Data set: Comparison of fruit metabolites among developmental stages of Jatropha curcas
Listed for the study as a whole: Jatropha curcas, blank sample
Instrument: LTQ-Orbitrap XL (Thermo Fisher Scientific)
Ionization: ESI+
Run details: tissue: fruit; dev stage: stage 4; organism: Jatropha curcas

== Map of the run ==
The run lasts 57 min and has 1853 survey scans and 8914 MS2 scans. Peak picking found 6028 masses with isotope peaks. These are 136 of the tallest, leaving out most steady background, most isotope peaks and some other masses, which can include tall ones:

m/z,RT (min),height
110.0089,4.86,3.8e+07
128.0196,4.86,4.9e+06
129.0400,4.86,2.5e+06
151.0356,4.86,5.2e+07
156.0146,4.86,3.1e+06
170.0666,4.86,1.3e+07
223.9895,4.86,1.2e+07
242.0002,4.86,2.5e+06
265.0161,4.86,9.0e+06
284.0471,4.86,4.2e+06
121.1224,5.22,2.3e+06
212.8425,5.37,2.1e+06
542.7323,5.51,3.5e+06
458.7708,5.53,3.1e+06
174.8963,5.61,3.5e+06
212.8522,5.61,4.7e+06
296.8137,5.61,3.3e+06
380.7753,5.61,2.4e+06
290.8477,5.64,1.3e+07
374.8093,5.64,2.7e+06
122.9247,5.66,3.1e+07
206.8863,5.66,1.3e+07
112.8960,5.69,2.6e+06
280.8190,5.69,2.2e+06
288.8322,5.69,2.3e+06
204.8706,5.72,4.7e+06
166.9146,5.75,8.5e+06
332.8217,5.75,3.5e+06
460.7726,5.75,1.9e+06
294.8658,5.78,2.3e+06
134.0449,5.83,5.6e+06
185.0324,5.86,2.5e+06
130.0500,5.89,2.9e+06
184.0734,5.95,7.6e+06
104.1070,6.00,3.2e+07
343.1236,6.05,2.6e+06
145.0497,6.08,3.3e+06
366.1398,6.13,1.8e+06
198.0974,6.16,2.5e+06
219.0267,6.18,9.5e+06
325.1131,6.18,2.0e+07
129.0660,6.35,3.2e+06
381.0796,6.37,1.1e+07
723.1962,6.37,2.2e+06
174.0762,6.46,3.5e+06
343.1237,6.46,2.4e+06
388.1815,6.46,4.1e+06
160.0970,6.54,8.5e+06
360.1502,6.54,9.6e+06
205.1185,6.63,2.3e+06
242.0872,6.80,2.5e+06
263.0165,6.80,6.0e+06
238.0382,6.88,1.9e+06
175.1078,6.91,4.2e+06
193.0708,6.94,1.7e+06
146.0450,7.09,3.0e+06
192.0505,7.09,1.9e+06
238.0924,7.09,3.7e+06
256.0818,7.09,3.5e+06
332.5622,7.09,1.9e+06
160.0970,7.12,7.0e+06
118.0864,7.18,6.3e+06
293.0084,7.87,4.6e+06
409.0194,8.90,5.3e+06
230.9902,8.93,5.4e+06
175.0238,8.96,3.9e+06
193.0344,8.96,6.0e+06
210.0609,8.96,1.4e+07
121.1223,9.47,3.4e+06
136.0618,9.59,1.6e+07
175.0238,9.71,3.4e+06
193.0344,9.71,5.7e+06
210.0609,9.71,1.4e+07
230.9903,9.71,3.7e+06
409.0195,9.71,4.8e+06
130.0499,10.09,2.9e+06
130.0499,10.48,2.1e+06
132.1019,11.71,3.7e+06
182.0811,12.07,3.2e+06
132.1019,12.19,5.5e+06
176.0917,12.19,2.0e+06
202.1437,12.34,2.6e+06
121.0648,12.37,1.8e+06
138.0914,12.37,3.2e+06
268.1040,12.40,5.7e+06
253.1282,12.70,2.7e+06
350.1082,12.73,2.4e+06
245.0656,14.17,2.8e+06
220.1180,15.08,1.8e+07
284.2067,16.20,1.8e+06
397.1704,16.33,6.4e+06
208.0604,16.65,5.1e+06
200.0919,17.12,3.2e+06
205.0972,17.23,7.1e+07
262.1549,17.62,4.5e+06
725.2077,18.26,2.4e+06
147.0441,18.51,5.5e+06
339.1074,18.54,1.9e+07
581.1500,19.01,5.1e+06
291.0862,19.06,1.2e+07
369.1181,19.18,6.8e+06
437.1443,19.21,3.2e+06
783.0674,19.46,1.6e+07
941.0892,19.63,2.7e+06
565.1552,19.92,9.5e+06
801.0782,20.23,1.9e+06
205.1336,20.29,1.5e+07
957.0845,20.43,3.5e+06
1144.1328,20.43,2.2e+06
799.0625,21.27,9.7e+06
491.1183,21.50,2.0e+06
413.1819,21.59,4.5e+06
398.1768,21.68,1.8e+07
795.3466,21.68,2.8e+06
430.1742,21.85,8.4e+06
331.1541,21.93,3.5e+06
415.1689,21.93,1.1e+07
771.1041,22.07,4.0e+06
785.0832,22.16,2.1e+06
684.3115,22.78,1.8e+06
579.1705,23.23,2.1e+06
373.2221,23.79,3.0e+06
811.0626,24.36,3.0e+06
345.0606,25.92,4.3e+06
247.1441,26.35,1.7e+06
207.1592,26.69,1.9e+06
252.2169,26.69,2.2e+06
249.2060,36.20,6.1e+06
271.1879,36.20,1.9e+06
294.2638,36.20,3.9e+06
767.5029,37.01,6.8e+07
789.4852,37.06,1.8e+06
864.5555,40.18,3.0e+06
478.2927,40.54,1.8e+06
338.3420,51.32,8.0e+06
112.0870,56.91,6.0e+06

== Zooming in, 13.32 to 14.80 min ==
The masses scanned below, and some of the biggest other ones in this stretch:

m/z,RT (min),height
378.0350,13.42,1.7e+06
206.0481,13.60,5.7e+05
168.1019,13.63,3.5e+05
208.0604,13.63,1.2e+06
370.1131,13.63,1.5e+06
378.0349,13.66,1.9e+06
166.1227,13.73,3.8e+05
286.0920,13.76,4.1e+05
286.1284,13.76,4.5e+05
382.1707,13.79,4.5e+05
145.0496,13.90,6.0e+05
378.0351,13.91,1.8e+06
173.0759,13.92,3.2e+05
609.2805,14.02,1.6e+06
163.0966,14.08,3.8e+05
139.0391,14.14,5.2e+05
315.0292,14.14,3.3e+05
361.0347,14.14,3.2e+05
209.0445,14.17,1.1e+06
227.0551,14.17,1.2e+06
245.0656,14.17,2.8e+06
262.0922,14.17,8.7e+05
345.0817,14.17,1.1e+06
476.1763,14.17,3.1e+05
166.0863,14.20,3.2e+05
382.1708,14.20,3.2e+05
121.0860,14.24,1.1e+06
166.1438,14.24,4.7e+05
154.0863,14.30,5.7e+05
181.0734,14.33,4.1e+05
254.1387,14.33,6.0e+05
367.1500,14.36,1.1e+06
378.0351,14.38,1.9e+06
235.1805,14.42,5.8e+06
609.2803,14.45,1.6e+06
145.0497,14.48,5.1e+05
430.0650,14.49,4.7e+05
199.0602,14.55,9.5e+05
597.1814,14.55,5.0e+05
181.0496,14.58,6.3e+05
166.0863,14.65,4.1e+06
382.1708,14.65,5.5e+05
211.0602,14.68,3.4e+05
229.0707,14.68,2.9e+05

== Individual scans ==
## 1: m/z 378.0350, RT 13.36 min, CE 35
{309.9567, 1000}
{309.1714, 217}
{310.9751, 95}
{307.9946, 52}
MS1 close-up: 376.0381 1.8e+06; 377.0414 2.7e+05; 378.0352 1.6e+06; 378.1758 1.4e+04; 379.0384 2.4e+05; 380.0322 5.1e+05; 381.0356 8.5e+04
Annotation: Likely inorganic or metal-containing ion. A better scan would help confirm this. Confidence 0.78.

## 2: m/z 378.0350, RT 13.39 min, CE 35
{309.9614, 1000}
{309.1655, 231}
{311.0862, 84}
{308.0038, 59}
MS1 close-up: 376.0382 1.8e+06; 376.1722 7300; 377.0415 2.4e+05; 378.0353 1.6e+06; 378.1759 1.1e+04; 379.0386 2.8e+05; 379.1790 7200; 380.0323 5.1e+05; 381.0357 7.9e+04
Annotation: Likely inorganic or metal-containing ion. A better scan would help confirm this. Confidence 0.78.

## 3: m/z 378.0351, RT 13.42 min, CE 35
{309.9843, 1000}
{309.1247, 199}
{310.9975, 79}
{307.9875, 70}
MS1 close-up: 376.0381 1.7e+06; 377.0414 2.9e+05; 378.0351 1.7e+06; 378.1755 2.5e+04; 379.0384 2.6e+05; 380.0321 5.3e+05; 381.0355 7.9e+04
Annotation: Likely inorganic or metal-containing ion. A better scan would help confirm this. Confidence 0.78.

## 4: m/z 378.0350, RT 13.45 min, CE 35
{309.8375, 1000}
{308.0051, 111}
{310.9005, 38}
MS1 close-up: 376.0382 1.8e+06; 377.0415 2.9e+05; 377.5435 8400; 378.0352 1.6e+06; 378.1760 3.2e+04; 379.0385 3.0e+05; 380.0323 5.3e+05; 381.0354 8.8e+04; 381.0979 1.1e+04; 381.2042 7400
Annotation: Likely inorganic or metal-containing ion. A better scan would help confirm this. Confidence 0.78.

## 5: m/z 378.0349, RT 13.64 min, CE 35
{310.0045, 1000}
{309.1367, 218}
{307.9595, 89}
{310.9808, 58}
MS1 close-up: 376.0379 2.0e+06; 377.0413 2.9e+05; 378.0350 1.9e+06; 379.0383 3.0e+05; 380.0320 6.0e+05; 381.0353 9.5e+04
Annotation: Likely inorganic or metal-containing ion. A better scan would help confirm this. Confidence 0.78.

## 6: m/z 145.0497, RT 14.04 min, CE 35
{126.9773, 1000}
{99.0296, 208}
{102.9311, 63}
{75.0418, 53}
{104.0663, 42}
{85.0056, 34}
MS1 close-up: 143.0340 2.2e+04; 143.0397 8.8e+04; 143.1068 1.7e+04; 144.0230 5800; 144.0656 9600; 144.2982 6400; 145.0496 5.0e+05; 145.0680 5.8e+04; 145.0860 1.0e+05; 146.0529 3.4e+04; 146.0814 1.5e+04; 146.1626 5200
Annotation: Tentative composition C6H9O4+. A better scan would help confirm this. Some main peaks are unassigned, so the spectrum may be mixed.

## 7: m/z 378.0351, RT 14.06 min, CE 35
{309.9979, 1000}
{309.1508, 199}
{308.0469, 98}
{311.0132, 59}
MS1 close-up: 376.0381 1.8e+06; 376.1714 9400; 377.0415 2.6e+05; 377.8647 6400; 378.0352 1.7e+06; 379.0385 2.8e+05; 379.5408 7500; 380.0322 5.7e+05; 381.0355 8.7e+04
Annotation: Likely inorganic or metal-containing ion. A better scan would help confirm this. Confidence 0.78.

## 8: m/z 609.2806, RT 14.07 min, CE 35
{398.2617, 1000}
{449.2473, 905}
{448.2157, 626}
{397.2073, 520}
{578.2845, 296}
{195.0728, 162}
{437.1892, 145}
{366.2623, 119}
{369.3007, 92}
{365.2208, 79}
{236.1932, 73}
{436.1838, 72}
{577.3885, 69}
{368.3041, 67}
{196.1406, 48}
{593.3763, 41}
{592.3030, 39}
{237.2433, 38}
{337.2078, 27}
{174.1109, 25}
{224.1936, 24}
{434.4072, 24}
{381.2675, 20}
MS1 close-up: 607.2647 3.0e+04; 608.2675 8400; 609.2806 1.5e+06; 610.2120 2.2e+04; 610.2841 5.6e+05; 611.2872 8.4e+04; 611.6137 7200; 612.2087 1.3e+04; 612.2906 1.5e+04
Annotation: Tentative composition C33H41N2O9+. A better scan would help confirm this. Confidence 0.88.

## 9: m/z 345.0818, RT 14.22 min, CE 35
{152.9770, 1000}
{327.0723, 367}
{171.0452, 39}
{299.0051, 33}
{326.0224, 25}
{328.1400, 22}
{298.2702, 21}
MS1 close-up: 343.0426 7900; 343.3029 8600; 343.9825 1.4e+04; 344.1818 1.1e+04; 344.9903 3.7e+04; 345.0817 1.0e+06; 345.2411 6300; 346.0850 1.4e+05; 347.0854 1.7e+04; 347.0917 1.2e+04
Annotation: Tentative composition C14H17O10+. A better scan would help confirm this. Some main peaks are unassigned, so the spectrum may be mixed.

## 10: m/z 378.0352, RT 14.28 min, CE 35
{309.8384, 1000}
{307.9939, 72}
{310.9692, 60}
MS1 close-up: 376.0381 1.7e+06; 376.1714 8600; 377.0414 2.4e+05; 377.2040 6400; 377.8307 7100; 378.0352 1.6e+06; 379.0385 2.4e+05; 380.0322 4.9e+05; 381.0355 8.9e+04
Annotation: Likely inorganic or metal-containing ion. A better scan would help confirm this. Confidence 0.78.

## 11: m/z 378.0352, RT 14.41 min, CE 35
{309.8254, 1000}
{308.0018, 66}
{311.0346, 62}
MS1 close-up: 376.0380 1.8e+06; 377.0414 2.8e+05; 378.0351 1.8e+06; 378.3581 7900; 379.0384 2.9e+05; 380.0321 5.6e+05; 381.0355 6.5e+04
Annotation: Likely inorganic or metal-containing ion. A better scan would help confirm this. Confidence 0.78.

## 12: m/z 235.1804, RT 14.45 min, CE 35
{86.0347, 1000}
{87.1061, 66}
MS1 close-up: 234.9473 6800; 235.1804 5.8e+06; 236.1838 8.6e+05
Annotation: Tentative composition C14H23N2O+. Some main peaks are unassigned, so the spectrum may be mixed.

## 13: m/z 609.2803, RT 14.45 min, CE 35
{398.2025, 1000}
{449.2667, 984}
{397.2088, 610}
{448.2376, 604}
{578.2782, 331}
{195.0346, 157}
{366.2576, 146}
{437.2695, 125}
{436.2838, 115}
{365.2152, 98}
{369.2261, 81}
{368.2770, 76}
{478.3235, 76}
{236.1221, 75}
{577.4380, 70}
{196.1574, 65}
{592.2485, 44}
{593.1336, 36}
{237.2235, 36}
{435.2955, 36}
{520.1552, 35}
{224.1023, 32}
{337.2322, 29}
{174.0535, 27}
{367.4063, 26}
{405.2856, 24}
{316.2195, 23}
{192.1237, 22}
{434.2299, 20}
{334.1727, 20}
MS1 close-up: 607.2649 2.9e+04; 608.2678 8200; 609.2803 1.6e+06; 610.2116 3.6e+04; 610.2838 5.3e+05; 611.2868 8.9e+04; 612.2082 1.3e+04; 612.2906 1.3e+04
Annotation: Tentatively Reserpine, COC(=O)C1C2CC3c4[nH]c5cc(OC)ccc5c4CCN3CC2CC(OC(=O)c2cc(OC)c(OC)c(OC)c2)C1OC (C33H40N2O9, [M+H]+). A better scan would help confirm this. Confidence 0.52.
Structure candidates for C33H40N2O9 [M+H]+, most likely first: Reserpine, COC(=O)C1C2CC3c4[nH]c5cc(OC)ccc5c4CCN3CC2CC(OC(=O)c2cc(OC)c(OC)c(OC)c2)C1OC (0.52); Methoserpidine, COC(=O)C1C2CC3c4[nH]c5ccc(OC)cc5c4CCN3CC2CC(OC(=O)c2cc(OC)c(OC)c(OC)c2)C1OC (0.13); other (0.35)

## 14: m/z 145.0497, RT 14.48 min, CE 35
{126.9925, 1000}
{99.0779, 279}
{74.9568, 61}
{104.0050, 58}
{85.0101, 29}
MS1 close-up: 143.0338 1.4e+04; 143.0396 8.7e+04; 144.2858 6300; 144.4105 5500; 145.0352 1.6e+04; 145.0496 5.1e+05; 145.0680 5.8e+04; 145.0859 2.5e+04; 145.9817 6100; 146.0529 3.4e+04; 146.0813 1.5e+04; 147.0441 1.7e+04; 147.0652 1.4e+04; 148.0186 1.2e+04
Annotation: Tentative composition C6H9O4+. A better scan would help confirm this. Some main peaks are unassigned, so the spectrum may be mixed.

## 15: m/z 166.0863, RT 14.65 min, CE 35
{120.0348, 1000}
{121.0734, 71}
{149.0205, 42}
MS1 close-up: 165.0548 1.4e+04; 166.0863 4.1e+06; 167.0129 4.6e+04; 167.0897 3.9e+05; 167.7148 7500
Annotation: Tentative composition C9H12NO2+. A better scan would help confirm this. Some main peaks are unassigned, so the spectrum may be mixed.

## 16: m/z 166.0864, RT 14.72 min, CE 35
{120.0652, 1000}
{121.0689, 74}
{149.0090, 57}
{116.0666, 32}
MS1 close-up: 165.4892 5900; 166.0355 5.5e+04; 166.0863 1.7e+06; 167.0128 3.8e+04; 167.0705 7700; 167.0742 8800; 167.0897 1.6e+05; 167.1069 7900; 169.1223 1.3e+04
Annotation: Tentative composition C9H12NO2+. A better scan would help confirm this. Some main peaks are unassigned, so the spectrum may be mixed.

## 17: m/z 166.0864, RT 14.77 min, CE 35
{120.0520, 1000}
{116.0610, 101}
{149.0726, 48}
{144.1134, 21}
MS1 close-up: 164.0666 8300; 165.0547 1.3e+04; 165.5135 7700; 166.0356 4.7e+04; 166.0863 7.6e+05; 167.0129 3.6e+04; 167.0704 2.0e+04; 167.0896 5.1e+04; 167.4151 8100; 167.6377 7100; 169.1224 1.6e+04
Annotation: Tentative composition C9H12NO2+. A better scan would help confirm this. Some main peaks are unassigned, so the spectrum may be mixed.

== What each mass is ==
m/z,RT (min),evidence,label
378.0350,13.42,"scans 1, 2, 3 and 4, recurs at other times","probably an inorganic or metal-containing ion (perhaps background, or a peak's tail)"
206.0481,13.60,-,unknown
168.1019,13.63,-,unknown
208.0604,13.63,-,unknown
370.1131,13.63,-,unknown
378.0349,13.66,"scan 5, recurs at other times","probably an inorganic or metal-containing ion (perhaps background, or a peak's tail)"
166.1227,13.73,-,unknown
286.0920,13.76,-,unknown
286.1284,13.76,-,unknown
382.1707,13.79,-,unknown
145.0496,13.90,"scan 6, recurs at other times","tentatively C6H9O4+ (the spectrum may be mixed) (perhaps background, or a peak's tail)"
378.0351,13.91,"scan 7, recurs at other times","probably an inorganic or metal-containing ion (perhaps background, or a peak's tail)"
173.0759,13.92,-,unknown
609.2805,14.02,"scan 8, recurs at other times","tentatively C33H41N2O9+ (perhaps background, or a peak's tail)"
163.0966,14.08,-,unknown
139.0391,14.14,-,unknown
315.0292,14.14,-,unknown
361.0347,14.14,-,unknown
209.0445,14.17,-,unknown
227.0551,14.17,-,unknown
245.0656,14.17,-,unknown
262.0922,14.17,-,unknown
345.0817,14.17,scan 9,tentatively C14H17O10+ (the spectrum may be mixed)
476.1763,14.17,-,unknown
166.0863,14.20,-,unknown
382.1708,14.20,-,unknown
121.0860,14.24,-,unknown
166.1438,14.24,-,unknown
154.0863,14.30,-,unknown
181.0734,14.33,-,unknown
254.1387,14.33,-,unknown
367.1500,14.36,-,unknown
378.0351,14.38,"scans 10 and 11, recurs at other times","probably an inorganic or metal-containing ion (perhaps background, or a peak's tail)"
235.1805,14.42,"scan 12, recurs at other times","tentatively C14H23N2O+ (the spectrum may be mixed) (perhaps background, or a peak's tail)"
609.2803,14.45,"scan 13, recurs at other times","tentatively Reserpine, C33H40N2O9 [M+H]+, often an added standard (perhaps background, or a peak's tail)"
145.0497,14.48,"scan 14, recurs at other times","tentatively C6H9O4+ (the spectrum may be mixed) (perhaps background, or a peak's tail)"
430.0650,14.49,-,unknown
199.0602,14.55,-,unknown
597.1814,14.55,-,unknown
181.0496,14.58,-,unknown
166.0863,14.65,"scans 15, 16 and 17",tentatively C9H12NO2+ (the spectrum may be mixed)
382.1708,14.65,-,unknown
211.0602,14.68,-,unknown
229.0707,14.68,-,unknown